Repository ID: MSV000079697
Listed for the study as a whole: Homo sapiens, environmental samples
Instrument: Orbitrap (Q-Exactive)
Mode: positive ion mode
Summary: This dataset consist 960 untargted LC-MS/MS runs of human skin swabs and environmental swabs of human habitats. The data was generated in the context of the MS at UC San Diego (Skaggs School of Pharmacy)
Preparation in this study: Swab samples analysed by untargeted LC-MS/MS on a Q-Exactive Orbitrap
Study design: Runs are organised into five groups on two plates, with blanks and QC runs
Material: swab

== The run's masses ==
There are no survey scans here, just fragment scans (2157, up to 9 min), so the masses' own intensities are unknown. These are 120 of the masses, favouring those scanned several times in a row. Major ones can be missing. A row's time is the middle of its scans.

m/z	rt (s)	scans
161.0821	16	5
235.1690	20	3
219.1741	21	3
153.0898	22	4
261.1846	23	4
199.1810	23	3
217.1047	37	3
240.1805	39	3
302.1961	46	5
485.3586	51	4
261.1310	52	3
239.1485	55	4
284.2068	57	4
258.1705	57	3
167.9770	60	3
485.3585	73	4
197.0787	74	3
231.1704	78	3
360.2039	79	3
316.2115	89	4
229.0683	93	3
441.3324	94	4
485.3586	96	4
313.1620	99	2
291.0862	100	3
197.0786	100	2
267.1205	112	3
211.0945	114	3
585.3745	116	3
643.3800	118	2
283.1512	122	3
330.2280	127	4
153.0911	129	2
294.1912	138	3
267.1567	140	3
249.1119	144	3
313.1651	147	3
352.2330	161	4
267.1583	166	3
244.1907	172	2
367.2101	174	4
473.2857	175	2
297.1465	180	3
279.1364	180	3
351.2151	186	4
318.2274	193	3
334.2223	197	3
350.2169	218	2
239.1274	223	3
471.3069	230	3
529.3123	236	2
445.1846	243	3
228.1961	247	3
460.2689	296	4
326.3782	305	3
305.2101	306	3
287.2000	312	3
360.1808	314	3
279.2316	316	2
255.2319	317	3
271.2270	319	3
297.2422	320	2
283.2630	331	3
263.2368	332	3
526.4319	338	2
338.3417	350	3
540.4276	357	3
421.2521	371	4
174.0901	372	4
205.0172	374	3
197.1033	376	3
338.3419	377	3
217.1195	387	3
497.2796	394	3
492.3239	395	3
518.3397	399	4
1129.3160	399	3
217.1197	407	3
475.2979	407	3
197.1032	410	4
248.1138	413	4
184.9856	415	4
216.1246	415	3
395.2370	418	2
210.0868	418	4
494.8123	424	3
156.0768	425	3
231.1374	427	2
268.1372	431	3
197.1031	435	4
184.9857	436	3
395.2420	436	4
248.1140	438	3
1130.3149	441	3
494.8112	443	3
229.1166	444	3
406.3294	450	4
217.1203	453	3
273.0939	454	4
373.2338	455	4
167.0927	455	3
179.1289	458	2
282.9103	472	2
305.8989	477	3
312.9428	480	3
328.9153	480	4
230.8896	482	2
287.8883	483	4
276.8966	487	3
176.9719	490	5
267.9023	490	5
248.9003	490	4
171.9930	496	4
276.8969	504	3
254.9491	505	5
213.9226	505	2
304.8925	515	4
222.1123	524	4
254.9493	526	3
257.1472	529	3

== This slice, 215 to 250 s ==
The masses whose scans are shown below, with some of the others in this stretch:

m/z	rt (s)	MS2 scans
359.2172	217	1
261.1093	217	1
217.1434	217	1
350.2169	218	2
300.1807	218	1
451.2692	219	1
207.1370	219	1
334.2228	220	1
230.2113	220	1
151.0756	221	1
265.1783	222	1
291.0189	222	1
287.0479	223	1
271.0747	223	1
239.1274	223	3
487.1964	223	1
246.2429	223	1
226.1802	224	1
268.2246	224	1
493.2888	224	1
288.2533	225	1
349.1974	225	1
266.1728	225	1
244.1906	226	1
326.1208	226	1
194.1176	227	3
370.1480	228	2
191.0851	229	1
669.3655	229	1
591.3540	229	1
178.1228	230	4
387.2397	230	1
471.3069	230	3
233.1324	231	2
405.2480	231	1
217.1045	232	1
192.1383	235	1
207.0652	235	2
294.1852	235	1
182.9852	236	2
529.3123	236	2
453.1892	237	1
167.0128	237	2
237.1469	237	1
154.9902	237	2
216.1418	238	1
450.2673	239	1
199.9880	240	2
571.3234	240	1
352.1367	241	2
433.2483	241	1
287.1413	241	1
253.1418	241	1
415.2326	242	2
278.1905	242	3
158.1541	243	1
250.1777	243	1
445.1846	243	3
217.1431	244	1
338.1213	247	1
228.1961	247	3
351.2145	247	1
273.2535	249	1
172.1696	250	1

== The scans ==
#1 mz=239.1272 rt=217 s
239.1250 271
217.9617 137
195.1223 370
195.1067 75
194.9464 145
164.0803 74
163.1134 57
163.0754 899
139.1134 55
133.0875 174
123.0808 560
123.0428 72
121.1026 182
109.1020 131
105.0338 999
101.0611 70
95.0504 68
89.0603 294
The ion is C13H19O4+. This scan alone may not settle the call.
Peak formulas, by exact mass:
  m/z 89.0603 C4H9O2+
  m/z 95.0504 C6H7O+
  m/z 105.0338 C7H5O+
  m/z 109.1020 C8H13+
  m/z 123.0808 C8H11O+
  m/z 163.0754 C10H11O2+

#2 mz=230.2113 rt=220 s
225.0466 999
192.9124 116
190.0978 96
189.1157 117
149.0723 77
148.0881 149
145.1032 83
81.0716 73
Best ion formula, uncertain: C13H28NO2+.

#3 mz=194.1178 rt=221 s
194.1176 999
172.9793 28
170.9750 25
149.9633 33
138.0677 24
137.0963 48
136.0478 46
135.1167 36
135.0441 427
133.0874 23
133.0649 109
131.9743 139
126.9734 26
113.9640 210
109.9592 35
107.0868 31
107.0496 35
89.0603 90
The ion is C11H16NO2+.
Peak formulas, by exact mass:
  m/z 107.0496 C7H7O+
  m/z 107.0868 C8H11+
  m/z 133.0649 C9H9O+
  m/z 135.0441 C8H7O2+
  m/z 135.1167 C10H15+
  m/z 137.0963 C9H13O+
  m/z 194.1176 C11H16NO2+ (precursor)

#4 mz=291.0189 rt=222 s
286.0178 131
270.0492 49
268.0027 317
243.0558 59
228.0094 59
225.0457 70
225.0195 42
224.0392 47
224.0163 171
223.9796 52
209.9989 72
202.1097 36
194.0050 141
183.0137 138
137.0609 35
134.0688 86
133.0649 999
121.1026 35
Likely iron adduct ion: FeC13H12N2ONa+.

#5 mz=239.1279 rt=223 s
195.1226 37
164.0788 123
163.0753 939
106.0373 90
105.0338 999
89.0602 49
Ion C13H19O4+, likely [M+H]+ of C13H18O4; structure open. Likely class: Benzene and substituted derivatives.
Peak formulas, by exact mass:
  m/z 89.0602 C4H9O2+
  m/z 105.0338 C7H5O+
  m/z 163.0753 C10H11O2+

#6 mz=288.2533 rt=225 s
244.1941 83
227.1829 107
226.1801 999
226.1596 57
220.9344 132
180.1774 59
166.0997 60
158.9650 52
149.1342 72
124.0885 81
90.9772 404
Best ion formula, uncertain: C16H34NO3+.
Peak formulas, by exact mass:
  m/z 226.1801 C13H24NO2+

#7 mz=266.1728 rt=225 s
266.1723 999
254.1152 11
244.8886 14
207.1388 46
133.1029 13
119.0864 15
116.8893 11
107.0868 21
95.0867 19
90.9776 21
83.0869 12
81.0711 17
The ion is C13H25NNaO3+. This ion alone may not settle the call.
Peak formulas, by exact mass:
  m/z 81.0711 C6H9+
  m/z 95.0867 C7H11+
  m/z 107.0868 C8H11+
  m/z 119.0864 C9H11+
  m/z 207.1388 C13H19O2+
  m/z 266.1723 C13H25NNaO3+ (precursor)

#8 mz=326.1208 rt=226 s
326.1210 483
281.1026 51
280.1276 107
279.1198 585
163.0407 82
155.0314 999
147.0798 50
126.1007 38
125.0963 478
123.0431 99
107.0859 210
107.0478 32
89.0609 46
Ion C13H21NNaO7+, likely [M+Na]+ of C13H21NO7; structure open.
Peak formulas, by exact mass:
  m/z 89.0609 C4H9O2+
  m/z 107.0859 C8H11+
  m/z 125.0963 C8H13O+
  m/z 155.0314 C5H8NaO4+
  m/z 326.1210 C13H21NNaO7+ (precursor)

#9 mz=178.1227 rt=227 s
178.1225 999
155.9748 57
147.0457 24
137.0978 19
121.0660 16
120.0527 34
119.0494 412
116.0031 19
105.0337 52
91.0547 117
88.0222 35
The ion is C11H16NO+.
Peak formulas, by exact mass:
  m/z 91.0547 C7H7+
  m/z 105.0337 C7H5O+
  m/z 119.0494 C8H7O+
  m/z 178.1225 C11H16NO+ (precursor)

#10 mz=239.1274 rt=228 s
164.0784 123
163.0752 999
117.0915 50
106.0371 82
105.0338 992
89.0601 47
Ion C13H19O4+, likely [M+H]+ of C13H18O4; structure open. Likely class: Benzene and substituted derivatives.
Peak formulas, by exact mass:
  m/z 89.0601 C4H9O2+
  m/z 105.0338 C7H5O+
  m/z 117.0915 C6H13O2+
  m/z 163.0752 C10H11O2+

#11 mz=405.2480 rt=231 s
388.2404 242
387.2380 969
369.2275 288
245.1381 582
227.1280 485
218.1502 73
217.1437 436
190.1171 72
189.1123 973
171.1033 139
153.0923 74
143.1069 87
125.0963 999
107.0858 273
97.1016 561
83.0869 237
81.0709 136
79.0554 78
Best ion formula, uncertain: C20H37O8+.
Peak formulas, by exact mass:
  m/z 81.0709 C6H9+
  m/z 97.1016 C7H13+
  m/z 107.0858 C8H11+
  m/z 125.0963 C8H13O+
  m/z 143.1069 C8H15O2+
  m/z 153.0923 C9H13O2+
  m/z 189.1123 C9H17O4+
  m/z 217.1437 C11H21O4+
  m/z 227.1280 C12H19O4+
  m/z 245.1381 C12H21O5+
  m/z 369.2275 C20H33O6+
  m/z 387.2380 C20H35O7+

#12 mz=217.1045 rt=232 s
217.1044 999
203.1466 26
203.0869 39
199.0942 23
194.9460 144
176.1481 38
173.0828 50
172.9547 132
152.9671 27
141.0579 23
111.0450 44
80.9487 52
Reads as inorganic or metal-containing ion. This scan alone may not settle the call.

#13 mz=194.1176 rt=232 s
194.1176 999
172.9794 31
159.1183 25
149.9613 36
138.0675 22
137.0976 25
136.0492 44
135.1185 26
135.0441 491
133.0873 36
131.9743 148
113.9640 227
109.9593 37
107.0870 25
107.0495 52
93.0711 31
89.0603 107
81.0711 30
The ion is C11H16NO2+.
Peak formulas, by exact mass:
  m/z 93.0711 C7H9+
  m/z 107.0495 C7H7O+
  m/z 135.0441 C8H7O2+
  m/z 194.1176 C11H16NO2+ (precursor)

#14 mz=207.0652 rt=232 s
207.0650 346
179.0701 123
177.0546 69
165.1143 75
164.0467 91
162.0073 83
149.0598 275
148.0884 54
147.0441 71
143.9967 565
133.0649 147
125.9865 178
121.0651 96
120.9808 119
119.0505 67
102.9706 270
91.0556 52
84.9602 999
The ion is C11H11O4+. Much of the strong signal is not assigned to this ion.

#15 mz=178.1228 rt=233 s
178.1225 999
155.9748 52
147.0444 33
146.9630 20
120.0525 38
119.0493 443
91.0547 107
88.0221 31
The ion is C11H16NO+.
Peak formulas, by exact mass:
  m/z 91.0547 C7H7+
  m/z 119.0493 C8H7O+
  m/z 178.1225 C11H16NO+ (precursor)

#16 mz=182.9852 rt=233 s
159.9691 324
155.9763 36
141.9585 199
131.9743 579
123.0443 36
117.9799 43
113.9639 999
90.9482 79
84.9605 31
Reads as inorganic or metal-containing ion.

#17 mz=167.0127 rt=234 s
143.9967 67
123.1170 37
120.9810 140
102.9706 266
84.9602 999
Reads as inorganic or metal-containing ion.

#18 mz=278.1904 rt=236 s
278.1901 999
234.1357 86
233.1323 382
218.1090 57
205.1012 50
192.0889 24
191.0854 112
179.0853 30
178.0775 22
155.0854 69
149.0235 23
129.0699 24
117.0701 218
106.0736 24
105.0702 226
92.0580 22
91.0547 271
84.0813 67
The ion is C20H24N+. Likely class: Dibenzocycloheptenes.
Peak formulas, by exact mass:
  m/z 84.0813 C5H10N+
  m/z 91.0547 C7H7+
  m/z 105.0702 C8H9+
  m/z 117.0701 C9H9+
  m/z 129.0699 C10H9+
  m/z 155.0854 C12H11+
  m/z 179.0853 C14H11+
  m/z 191.0854 C15H11+
  m/z 205.1012 C16H13+
  m/z 218.1090 C17H14+•
  m/z 233.1323 C18H17+
  m/z 278.1901 C20H24N+ (precursor)

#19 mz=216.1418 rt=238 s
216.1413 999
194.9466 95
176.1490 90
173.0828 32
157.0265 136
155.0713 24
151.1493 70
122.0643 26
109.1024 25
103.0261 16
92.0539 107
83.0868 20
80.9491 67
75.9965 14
Best ion formula, uncertain: C11H22NOS+. This scan alone may not settle the call.

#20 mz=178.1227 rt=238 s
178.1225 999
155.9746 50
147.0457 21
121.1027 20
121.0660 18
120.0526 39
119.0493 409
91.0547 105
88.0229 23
The ion is C11H16NO+.
Peak formulas, by exact mass:
  m/z 91.0547 C7H7+
  m/z 119.0493 C8H7O+
  m/z 121.0660 C8H9O+
  m/z 178.1225 C11H16NO+ (precursor)

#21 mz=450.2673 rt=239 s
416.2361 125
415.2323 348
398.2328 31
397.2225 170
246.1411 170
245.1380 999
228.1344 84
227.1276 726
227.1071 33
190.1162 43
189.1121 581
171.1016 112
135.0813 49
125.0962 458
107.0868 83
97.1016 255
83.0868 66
Mass differences fit H2O + NH3 to 415.2323. By mass alone: 171.1016 C9H15O3+, 125.0962 C8H13O+, 97.1016 C7H13+.

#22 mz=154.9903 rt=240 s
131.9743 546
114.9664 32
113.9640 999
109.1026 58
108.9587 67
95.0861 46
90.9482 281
Likely iron adduct ion: FeC4H7N2O+.

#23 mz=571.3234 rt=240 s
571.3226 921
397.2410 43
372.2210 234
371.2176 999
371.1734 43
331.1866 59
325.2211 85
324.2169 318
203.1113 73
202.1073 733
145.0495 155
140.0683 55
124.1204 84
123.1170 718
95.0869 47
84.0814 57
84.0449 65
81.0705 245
By mass alone: 123.1170 C9H15+, 84.0814 C5H10N+, 84.0449 C4H6NO+, 81.0705 C6H9+.

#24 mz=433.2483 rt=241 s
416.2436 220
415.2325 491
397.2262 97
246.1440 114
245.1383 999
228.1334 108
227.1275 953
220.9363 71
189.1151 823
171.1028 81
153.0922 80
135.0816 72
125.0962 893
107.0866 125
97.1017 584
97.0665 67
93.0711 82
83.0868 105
Likely magnesium adduct ion: MgC18H39N3O5S+.

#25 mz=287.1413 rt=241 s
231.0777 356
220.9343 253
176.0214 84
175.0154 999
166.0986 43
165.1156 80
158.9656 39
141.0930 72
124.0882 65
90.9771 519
Best ion formula, uncertain: C14H24O4P+.
Ranked candidates for C14H23O4P [M+H]+:
  dibutyl phenyl phosphate, CCCCOP(=O)(OCCCC)Oc1ccccc1, p=0.38
  none of these, p=0.62
Peak formulas, by exact mass:
  m/z 175.0154 C6H8O4P+
  m/z 231.0777 C10H16O4P+

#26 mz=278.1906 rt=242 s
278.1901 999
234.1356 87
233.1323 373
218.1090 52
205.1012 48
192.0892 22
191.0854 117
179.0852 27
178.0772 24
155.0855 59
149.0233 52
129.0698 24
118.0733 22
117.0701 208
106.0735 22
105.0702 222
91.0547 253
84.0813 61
The ion is C20H24N+. Likely class: Dibenzocycloheptenes.
Peak formulas, by exact mass:
  m/z 84.0813 C5H10N+
  m/z 91.0547 C7H7+
  m/z 105.0702 C8H9+
  m/z 117.0701 C9H9+
  m/z 129.0698 C10H9+
  m/z 155.0855 C12H11+
  m/z 179.0852 C14H11+
  m/z 191.0854 C15H11+
  m/z 205.1012 C16H13+
  m/z 218.1090 C17H14+•
  m/z 233.1323 C18H17+
  m/z 278.1901 C20H24N+ (precursor)

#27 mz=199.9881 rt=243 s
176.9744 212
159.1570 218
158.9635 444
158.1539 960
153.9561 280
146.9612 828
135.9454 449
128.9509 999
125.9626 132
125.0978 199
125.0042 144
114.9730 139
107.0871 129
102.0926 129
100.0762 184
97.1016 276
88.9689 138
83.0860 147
Reads as inorganic or metal-containing ion.

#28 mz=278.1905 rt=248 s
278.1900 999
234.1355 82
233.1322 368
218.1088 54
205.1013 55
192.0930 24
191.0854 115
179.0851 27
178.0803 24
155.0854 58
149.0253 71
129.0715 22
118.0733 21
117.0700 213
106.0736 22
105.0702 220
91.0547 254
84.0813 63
The ion is C20H24N+. Likely class: Dibenzocycloheptenes.
Peak formulas, by exact mass:
  m/z 84.0813 C5H10N+
  m/z 91.0547 C7H7+
  m/z 105.0702 C8H9+
  m/z 117.0700 C9H9+
  m/z 155.0854 C12H11+
  m/z 179.0851 C14H11+
  m/z 191.0854 C15H11+
  m/z 205.1013 C16H13+
  m/z 218.1088 C17H14+•
  m/z 233.1322 C18H17+
  m/z 278.1900 C20H24N+ (precursor)

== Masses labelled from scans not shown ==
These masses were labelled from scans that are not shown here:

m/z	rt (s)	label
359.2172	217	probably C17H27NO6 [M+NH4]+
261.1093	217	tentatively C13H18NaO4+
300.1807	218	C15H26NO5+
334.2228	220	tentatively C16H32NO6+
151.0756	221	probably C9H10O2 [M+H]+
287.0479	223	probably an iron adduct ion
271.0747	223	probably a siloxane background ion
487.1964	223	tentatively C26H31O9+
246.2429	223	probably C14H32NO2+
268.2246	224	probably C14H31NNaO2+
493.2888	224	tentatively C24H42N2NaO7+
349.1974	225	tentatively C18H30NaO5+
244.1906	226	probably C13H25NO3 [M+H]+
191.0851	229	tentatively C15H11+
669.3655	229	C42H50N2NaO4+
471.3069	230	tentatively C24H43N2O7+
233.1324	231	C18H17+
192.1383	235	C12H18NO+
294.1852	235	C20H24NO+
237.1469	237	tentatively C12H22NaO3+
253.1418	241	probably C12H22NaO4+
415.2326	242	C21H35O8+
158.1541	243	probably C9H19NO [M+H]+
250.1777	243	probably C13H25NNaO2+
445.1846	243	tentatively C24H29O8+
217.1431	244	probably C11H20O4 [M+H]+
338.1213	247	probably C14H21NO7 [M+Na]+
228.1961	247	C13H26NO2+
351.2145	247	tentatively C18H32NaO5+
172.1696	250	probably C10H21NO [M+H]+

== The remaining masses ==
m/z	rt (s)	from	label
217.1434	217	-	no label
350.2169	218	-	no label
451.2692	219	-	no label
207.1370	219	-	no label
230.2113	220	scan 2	tentatively C13H28NO2+
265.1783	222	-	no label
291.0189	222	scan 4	probably an iron adduct ion
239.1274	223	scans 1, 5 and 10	probably C13H18O4 [M+H]+
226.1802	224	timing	probably [M+H-H2O]+ of the molecule that gives 244.1906 (C13H25NO3)
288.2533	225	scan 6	tentatively C16H34NO3+
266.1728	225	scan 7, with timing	probably [M+Na]+ of the molecule that gives 244.1906 (C13H25NO3)
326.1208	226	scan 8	probably C13H21NO7 [M+Na]+
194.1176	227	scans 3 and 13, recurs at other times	C11H16NO2+ (perhaps background, or a peak's tail)
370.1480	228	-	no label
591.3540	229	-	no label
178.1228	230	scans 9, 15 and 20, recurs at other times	C11H16NO+ (perhaps background, or a peak's tail)
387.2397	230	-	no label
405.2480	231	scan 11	tentatively C20H37O8+
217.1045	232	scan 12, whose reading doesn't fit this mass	no label
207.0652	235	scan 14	probably C11H11O4+ (the spectrum may be mixed)
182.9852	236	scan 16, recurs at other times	probably an inorganic or metal-containing ion (perhaps background, or a peak's tail)
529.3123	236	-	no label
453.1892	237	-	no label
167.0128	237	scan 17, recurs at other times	probably an inorganic or metal-containing ion (perhaps background, or a peak's tail)
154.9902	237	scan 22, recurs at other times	probably an iron adduct ion (perhaps background, or a peak's tail)
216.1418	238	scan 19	tentatively C11H22NOS+
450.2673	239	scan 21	no label
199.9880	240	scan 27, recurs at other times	probably an inorganic or metal-containing ion (perhaps background, or a peak's tail)
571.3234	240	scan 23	no label
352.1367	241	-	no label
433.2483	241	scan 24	probably a magnesium adduct ion
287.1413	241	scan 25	tentatively C14H24O4P+
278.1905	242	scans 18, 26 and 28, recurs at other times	C20H24N+ (perhaps background, or a peak's tail)
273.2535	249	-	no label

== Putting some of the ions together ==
- At 226 s, 3 masses probably come from one molecule, C13H25NO3: 244.1906 [M+H]+, 266.1728 [M+Na]+ and 226.1802 [M+H-H2O]+.